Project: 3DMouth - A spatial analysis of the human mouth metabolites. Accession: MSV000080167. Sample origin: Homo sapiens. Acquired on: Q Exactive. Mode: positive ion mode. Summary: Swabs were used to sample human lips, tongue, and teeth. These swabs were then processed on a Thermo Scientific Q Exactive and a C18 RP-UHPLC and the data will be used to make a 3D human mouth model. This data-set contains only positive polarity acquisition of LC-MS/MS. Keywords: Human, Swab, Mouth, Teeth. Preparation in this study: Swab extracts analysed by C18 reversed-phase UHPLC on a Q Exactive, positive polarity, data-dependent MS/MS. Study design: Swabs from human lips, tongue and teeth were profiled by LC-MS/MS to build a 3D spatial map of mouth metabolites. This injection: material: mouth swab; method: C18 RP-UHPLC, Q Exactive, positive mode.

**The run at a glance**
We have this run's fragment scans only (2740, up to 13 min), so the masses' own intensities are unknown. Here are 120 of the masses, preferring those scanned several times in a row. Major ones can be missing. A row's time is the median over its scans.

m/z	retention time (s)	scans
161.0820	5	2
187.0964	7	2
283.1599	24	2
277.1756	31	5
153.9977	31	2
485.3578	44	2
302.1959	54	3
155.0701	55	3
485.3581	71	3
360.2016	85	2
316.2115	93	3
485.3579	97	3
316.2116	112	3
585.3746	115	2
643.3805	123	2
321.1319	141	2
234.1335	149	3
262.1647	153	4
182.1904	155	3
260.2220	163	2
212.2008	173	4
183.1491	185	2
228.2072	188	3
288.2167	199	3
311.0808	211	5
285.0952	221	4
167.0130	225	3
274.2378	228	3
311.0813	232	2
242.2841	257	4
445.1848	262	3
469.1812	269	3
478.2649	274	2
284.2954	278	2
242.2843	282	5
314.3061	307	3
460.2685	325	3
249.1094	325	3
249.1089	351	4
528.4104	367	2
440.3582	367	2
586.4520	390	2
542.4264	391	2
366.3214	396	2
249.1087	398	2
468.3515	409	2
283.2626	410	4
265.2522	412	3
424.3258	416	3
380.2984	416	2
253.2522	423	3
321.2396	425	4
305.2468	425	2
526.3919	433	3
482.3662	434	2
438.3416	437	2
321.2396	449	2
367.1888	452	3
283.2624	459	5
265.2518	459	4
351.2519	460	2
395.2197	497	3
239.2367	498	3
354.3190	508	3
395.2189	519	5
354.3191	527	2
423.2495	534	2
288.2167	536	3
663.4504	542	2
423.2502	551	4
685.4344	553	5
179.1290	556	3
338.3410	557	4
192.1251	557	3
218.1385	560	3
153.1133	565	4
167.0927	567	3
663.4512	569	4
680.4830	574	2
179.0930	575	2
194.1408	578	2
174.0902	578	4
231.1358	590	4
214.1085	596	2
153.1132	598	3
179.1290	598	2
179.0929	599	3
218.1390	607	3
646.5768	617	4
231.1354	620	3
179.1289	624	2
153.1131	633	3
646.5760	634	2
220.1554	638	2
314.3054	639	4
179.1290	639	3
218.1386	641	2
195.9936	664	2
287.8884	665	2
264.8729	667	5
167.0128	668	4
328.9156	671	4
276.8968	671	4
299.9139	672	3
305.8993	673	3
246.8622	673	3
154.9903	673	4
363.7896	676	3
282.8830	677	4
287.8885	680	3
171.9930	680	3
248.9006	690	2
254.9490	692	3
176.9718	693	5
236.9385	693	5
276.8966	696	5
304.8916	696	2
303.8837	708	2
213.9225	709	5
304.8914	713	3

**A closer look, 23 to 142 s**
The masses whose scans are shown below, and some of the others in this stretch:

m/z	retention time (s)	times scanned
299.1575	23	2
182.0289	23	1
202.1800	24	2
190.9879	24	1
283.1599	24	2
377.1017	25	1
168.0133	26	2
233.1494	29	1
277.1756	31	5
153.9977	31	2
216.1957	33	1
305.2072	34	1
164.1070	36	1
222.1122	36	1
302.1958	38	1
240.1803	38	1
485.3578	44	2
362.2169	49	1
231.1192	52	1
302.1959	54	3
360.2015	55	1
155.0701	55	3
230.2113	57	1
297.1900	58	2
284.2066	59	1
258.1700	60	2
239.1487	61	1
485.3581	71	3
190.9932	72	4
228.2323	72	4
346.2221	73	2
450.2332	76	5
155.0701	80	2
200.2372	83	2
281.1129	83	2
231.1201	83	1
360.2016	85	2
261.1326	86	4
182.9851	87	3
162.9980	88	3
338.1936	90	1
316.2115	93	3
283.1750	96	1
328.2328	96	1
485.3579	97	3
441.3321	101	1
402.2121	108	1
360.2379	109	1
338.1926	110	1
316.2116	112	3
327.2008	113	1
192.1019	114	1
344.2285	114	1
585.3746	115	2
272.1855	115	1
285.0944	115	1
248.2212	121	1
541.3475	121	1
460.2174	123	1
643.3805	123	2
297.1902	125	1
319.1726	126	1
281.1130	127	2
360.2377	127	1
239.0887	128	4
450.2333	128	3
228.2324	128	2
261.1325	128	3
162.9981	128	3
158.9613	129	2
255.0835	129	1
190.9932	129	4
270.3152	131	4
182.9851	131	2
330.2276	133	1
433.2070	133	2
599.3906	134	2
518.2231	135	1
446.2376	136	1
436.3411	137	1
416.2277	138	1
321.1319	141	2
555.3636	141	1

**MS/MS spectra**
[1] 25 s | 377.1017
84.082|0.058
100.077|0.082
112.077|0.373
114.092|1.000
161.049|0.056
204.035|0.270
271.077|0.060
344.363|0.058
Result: Ranked ion formulas (unconfirmed): C14H21N2O8S+, score 0.11. Small ions: 84.082 C5H10N+.

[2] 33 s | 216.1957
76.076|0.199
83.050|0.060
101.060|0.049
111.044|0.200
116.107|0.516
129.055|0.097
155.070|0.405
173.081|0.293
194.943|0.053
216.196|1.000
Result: Small ions: 76.076 C3H10NO+.

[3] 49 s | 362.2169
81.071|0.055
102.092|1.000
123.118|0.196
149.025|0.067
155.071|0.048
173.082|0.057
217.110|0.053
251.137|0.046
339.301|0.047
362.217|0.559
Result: Ranked ion formulas (unconfirmed): C17H32NO7+, score 0.54. If C17H32NO7+: peaks explained: 173.082 C8H13O4+, 149.025 C8H5O3+, 123.118 C9H15+.

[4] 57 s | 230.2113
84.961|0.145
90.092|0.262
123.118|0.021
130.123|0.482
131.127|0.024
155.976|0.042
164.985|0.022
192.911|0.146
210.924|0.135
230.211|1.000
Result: Fragments: 130.123 C7H16NO+, 123.118 C9H15+, 90.092 C4H12NO+. Likely formula C13H27NO2 ([M+H]+, ion C13H28NO2+). Estimated probability 0.84.
Ranked candidates for C13H27NO2 [M+H]+:
- 1-(4-hydroxybutyl)-2,2,6,6-tetramethylpiperidin-4-ol, CC1(C)CC(O)CC(C)(C)N1CCCCO, p=0.12
- 1-(2-hydroxybutyl)-2,2,6,6-tetramethylpiperidin-4-ol, CCC(O)CN1C(C)(C)CC(O)CC1(C)C, p=0.09
- not listed, p=0.79

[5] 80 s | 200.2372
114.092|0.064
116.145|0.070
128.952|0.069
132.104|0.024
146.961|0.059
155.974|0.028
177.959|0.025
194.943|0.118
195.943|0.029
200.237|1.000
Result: Best ion formula, uncertain: C13H30N+. A better scan would help confirm this.

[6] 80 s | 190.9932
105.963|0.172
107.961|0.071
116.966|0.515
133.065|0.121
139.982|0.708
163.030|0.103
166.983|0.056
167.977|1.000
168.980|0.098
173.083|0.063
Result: Reads as inorganic or metal-containing ion. Estimated probability 0.80.

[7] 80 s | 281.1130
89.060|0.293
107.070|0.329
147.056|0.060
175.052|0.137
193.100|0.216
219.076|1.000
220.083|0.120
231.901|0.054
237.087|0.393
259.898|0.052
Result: Ranked ion formulas (unconfirmed): C13H17N2O5+, score 0.59. Top candidate: [M+H]+ of C13H16N2O5. If C13H17N2O5+: assigned ions: 237.087 C11H13N2O4+, 219.076 C11H11N2O3+.

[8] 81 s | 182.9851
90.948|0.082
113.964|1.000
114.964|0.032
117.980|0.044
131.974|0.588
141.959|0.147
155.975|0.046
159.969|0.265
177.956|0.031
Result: Reads as inorganic or metal-containing ion. Estimated probability 0.80.

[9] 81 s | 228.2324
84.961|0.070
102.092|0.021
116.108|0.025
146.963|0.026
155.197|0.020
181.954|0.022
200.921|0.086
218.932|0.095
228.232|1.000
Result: Reads as inorganic or metal-containing ion. A better scan would help confirm this. Estimated probability 0.78.

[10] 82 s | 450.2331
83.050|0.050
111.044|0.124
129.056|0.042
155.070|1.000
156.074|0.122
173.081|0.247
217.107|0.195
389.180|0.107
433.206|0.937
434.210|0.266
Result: Fragment formulas: 433.206 C20H33O10+, 173.081 C8H13O4+. Likely 1,4,7,14,17,20-hexaoxacyclohexacosane-8,13,21,26-tetrone, O=C1CCCCC(=O)OCCOCCOC(=O)CCCCC(=O)OCCOCCO1 (C20H32O10, [M+NH4]+). Estimated probability 0.74. Likely class: Carboxylic acids and derivatives.
Ranked candidates for C20H32O10 [M+NH4]+:
- 1,4,7,14,17,20-hexaoxacyclohexacosane-8,13,21,26-tetrone, O=C1CCCCC(=O)OCCOCCOC(=O)CCCCC(=O)OCCOCCO1, p=0.74
- not listed, p=0.26

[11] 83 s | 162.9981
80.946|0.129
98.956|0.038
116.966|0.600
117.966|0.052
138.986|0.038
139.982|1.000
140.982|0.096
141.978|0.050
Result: Reads as inorganic or metal-containing ion. Estimated probability 0.80.

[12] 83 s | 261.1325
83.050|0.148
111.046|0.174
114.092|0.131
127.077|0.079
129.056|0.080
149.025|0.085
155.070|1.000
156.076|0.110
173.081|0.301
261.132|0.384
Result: Reads as magnesium adduct ion (MgC12H19N3O2+). Estimated probability 0.65.

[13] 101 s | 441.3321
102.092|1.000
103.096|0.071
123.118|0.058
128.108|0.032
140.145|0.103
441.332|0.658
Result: Fragments: 140.145 C9H18N+, 123.118 C9H15+, 102.092 C5H12NO+. Likely formula C24H44N2O5 ([M+H]+, ion C24H45N2O5+). Estimated probability 0.90. Likely class: Piperidines.
Ranked candidates for C24H44N2O5 [M+H]+:
- CC1(C)CC(OC(=O)CCC(=O)OC2CC(C)(C)N(CCO)C(C)(C)C2)CC(C)(C)N1 (in silico), p=0.16
- not listed, p=0.84

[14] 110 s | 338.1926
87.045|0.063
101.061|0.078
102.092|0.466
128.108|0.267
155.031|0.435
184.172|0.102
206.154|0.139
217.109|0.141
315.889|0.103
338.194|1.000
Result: Assigned product ions: 217.109 C10H17O5+, 184.172 C11H22NO+, 155.031 C5H8NaO4+, 128.108 C7H14NO+, 102.092 C5H12NO+, 101.061 C5H9O2+. Best ion formula, uncertain: C16H29NNaO5+. Estimated probability 0.64.
Ranked candidates for C16H29NO5 [M+Na]+:
- COC(=O)CCC(=O)OC1CC(C)(C)N(CCO)C(C)(C)C1 (in silico), p=0.12
- not listed, p=0.88

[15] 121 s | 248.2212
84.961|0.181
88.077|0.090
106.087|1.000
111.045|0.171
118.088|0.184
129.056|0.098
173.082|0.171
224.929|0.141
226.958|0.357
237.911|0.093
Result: Small ions: 118.088 C5H12NO2+, 106.087 C4H12NO2+, 88.077 C4H10NO+.

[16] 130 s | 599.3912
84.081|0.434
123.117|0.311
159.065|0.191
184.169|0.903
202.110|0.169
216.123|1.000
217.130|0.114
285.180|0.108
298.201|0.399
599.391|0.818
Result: Peaks explained: 216.123 C10H18NO4+, 184.169 C11H22NO+. Best ion formula, uncertain: C31H55N2O9+. Estimated probability 0.67.

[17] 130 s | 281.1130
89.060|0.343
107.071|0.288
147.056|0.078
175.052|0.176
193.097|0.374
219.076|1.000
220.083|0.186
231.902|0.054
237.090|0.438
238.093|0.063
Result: Best ion formula, uncertain: C13H17N2O5+. Another ion of the same compound would help confirm this. Estimated probability 0.80.

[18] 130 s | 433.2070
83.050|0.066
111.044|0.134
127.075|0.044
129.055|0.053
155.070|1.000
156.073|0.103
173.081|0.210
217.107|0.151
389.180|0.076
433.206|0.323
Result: Assigned product ions: 217.107 C10H17O5+, 173.081 C8H13O4+. Tentatively 1,4,7,14,17,20-hexaoxacyclohexacosane-8,13,21,26-tetrone, O=C1CCCCC(=O)OCCOCCOC(=O)CCCCC(=O)OCCOCCO1 (C20H32O10, [M+H]+). Estimated probability 0.67. Likely class: Carboxylic acids and derivatives.
Ranked candidates for C20H32O10 [M+H]+:
- 1,4,7,14,17,20-hexaoxacyclohexacosane-8,13,21,26-tetrone, O=C1CCCCC(=O)OCCOCCOC(=O)CCCCC(=O)OCCOCCO1, p=0.67
- not listed, p=0.33

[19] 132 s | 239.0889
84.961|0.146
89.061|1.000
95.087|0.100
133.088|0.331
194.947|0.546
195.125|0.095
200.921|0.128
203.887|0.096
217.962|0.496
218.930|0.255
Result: The ion is C10H16NaO5+. Another ion of the same compound would help confirm this.

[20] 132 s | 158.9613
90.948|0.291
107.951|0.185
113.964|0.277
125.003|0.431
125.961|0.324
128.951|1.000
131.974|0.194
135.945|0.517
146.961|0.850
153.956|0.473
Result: Reads as salt cluster ion. Estimated probability 0.80.

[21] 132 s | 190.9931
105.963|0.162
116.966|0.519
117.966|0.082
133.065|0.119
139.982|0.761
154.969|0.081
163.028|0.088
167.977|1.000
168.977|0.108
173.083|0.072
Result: Reads as inorganic or metal-containing ion. Estimated probability 0.80.

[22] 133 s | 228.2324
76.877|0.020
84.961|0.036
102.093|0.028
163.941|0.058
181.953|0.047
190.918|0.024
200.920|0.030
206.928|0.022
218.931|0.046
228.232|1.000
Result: Reads as inorganic or metal-containing ion. Estimated probability 0.80.

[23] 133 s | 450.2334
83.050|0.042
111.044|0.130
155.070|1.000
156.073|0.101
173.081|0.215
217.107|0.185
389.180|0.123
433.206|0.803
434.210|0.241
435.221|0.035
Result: Assigned ions: 433.206 C20H33O10+, 217.107 C10H17O5+, 173.081 C8H13O4+. Likely 1,4,7,14,17,20-hexaoxacyclohexacosane-8,13,21,26-tetrone, O=C1CCCCC(=O)OCCOCCOC(=O)CCCCC(=O)OCCOCCO1 (C20H32O10, [M+NH4]+). Estimated probability 0.74. Likely class: Carboxylic acids and derivatives.
Ranked candidates for C20H32O10 [M+NH4]+:
- 1,4,7,14,17,20-hexaoxacyclohexacosane-8,13,21,26-tetrone, O=C1CCCCC(=O)OCCOCCOC(=O)CCCCC(=O)OCCOCCO1, p=0.74
- not listed, p=0.26

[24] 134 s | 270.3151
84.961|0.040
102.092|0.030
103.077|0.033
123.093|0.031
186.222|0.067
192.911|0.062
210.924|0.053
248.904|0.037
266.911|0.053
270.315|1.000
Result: Best ion formula, uncertain: C18H40N+. A better scan would help confirm this.

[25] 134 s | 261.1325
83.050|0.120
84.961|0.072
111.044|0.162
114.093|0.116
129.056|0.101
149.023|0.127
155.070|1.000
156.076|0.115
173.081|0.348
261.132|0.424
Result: Reads as magnesium adduct ion (MgC12H19N3O2+). Estimated probability 0.65.

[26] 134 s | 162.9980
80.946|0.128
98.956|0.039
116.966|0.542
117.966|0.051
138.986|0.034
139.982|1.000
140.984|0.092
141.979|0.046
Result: Reads as inorganic or metal-containing ion. Estimated probability 0.80.

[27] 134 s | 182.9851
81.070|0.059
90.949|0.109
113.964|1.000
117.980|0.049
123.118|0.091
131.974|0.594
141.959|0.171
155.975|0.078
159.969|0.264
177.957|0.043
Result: Reads as inorganic or metal-containing ion. Estimated probability 0.80.

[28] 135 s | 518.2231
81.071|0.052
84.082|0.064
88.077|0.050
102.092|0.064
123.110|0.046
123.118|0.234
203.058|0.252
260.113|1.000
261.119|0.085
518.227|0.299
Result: Best ion formula, uncertain: C21H37NNaO12+. Another ion of the same compound would help confirm this. Estimated probability 0.88.

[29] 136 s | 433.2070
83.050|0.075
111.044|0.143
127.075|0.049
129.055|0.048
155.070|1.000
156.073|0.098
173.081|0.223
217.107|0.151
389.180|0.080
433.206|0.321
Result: Assigned ions: 389.180 C18H29O9+, 217.107 C10H17O5+, 173.081 C8H13O4+, 111.044 C6H7O2+. Tentatively 1,4,7,14,17,20-hexaoxacyclohexacosane-8,13,21,26-tetrone, O=C1CCCCC(=O)OCCOCCOC(=O)CCCCC(=O)OCCOCCO1 (C20H32O10, [M+H]+). Estimated probability 0.67. Likely class: Carboxylic acids and derivatives.
Ranked candidates for C20H32O10 [M+H]+:
- 1,4,7,14,17,20-hexaoxacyclohexacosane-8,13,21,26-tetrone, O=C1CCCCC(=O)OCCOCCOC(=O)CCCCC(=O)OCCOCCO1, p=0.67
- not listed, p=0.33

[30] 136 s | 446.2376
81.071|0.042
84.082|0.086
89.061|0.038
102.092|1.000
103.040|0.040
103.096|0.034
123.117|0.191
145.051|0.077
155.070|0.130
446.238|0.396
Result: Fragment formulas: 145.051 C6H9O4+, 123.117 C9H15+, 102.092 C5H12NO+, 84.082 C5H10N+. Best ion formula, uncertain: C21H36NO9+. Estimated probability 0.52.
Ranked candidates for C21H35NO9 [M+H]+:
- CC1(C)CC(OC(=O)CCC(=O)OCCOC(=O)CCC(=O)O)CC(C)(C)N1CCO (in silico), p=0.21
- not listed, p=0.79

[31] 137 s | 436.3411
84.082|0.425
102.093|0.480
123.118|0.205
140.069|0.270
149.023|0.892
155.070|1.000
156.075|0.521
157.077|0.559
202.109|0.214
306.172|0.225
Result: Best ion formula, uncertain: C26H46NO4+. A better scan would help confirm this. Estimated probability 0.70.

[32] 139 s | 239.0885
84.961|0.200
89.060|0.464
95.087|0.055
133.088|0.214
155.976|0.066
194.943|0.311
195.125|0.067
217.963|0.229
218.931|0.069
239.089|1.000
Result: The ion is C10H16NaO5+. Another ion of the same compound would help confirm this.

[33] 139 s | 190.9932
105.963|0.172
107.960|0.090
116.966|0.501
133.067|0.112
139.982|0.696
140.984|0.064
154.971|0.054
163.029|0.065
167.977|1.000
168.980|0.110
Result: Reads as inorganic or metal-containing ion. Estimated probability 0.80.

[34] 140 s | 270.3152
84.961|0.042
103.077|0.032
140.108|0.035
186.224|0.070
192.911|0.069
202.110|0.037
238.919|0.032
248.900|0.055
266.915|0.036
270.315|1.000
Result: Best ion formula, uncertain: C18H40N+. A better scan would help confirm this.

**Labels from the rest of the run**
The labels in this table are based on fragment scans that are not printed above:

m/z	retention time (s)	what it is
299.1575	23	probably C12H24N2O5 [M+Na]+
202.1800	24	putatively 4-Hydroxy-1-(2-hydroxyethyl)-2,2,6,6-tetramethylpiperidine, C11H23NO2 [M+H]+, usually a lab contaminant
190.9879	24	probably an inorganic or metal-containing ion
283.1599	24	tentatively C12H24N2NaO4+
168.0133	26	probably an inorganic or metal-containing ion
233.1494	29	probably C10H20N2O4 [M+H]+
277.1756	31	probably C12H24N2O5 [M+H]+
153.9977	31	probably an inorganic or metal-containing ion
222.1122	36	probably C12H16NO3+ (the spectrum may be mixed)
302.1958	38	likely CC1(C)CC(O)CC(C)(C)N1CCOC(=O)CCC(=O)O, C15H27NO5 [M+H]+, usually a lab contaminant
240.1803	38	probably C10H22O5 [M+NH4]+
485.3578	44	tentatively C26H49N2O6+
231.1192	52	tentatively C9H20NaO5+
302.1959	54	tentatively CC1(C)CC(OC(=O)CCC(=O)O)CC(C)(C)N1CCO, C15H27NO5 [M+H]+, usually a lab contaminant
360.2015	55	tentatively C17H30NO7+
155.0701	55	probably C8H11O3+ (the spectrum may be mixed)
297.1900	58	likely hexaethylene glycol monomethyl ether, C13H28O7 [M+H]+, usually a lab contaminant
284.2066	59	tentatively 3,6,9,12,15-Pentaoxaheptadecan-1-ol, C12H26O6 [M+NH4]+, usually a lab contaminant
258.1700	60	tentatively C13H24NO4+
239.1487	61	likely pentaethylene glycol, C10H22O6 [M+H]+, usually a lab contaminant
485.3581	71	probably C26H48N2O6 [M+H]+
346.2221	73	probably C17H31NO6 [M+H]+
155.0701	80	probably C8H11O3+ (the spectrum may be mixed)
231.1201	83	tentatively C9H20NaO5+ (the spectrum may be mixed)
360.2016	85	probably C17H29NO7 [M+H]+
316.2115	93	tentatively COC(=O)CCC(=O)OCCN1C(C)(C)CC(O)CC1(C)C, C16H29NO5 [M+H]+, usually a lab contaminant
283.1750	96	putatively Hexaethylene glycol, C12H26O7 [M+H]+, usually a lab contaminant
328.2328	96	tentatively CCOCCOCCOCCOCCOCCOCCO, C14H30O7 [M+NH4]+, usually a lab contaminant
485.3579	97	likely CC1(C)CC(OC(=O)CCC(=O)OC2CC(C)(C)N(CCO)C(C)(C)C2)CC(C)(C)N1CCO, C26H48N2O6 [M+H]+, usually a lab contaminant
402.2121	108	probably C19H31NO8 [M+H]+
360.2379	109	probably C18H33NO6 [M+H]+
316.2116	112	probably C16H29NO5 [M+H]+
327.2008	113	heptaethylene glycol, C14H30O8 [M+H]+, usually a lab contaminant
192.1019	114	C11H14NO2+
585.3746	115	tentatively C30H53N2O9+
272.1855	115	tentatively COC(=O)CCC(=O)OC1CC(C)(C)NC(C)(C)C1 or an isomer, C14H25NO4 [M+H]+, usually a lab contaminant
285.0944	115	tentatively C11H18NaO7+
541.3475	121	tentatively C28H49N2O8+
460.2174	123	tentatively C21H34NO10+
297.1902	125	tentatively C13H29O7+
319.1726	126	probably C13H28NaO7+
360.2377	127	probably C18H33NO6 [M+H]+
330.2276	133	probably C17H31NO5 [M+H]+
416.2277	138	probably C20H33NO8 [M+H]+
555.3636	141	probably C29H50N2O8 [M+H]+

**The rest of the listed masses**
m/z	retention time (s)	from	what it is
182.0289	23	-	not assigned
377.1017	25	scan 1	not assigned
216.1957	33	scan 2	not assigned
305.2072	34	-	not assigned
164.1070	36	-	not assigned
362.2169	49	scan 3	not assigned
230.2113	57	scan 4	probably C13H27NO2 [M+H]+
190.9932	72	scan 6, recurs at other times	probably an inorganic or metal-containing ion (perhaps background, or a peak's tail)
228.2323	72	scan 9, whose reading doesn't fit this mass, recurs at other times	not assigned (perhaps background, or a peak's tail)
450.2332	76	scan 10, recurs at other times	likely 1,4,7,14,17,20-hexaoxacyclohexacosane-8,13,21,26-tetrone, C20H32O10 [M+NH4]+, usually a lab contaminant (perhaps background, or a peak's tail)
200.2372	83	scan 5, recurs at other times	tentatively C13H30N+ (perhaps background, or a peak's tail)
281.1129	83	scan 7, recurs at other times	not assigned (perhaps background, or a peak's tail)
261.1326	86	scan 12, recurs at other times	probably a magnesium adduct ion (perhaps background, or a peak's tail)
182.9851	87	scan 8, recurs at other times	probably an inorganic or metal-containing ion (perhaps background, or a peak's tail)
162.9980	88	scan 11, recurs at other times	probably an inorganic or metal-containing ion (perhaps background, or a peak's tail)
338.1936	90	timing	probably [M+Na]+ of the molecule that gives 316.2115 (tentatively COC(=O)CCC(=O)OCCN1C(C)(C)CC(O)CC1(C)C), usually a lab contaminant
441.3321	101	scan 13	probably C24H44N2O5 [M+H]+
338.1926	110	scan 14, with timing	probably [M+Na]+ of the molecule that gives 316.2116 (C16H29NO5)
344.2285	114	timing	probably [M+NH4]+ of the molecule that gives 327.2008 (heptaethylene glycol), usually a lab contaminant
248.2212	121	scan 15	not assigned
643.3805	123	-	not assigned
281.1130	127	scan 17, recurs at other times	tentatively C13H17N2O5+ (perhaps background, or a peak's tail)
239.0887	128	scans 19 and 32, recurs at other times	probably C10H16NaO5+ (perhaps background, or a peak's tail)
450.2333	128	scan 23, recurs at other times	likely 1,4,7,14,17,20-hexaoxacyclohexacosane-8,13,21,26-tetrone, C20H32O10 [M+NH4]+, usually a lab contaminant (perhaps background, or a peak's tail)
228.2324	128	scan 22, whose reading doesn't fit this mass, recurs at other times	not assigned (perhaps background, or a peak's tail)
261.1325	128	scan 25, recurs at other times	probably a magnesium adduct ion (perhaps background, or a peak's tail)
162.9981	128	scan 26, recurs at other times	probably an inorganic or metal-containing ion (perhaps background, or a peak's tail)
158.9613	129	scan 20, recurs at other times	probably a salt cluster ion (perhaps background, or a peak's tail)
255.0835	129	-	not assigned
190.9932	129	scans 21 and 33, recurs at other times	probably an inorganic or metal-containing ion (perhaps background, or a peak's tail)
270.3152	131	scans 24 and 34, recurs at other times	tentatively C18H40N+ (perhaps background, or a peak's tail)
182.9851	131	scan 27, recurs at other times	probably an inorganic or metal-containing ion (perhaps background, or a peak's tail)
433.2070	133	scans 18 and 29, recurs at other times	tentatively 1,4,7,14,17,20-hexaoxacyclohexacosane-8,13,21,26-tetrone, C20H32O10 [M+H]+, usually a lab contaminant (perhaps background, or a peak's tail)
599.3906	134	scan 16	tentatively C31H55N2O9+
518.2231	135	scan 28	tentatively C21H37NNaO12+
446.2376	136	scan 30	tentatively C21H36NO9+
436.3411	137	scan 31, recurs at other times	tentatively C26H46NO4+ (perhaps background, or a peak's tail)
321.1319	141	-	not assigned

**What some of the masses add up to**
- At 93 s, 2 masses probably come from one molecule, tentatively COC(=O)CCC(=O)OCCN1C(C)(C)CC(O)CC1(C)C (C16H29NO5), usually a lab contaminant: 316.2115 [M+H]+ and 338.1936 [M+Na]+.
- At 112 s, 2 masses probably come from one molecule, C16H29NO5: 316.2116 [M+H]+ and 338.1926 [M+Na]+.
- At 113 s, 2 masses probably come from one molecule, heptaethylene glycol (C14H30O8), usually a lab contaminant: 327.2008 [M+H]+ and 344.2285 [M+NH4]+.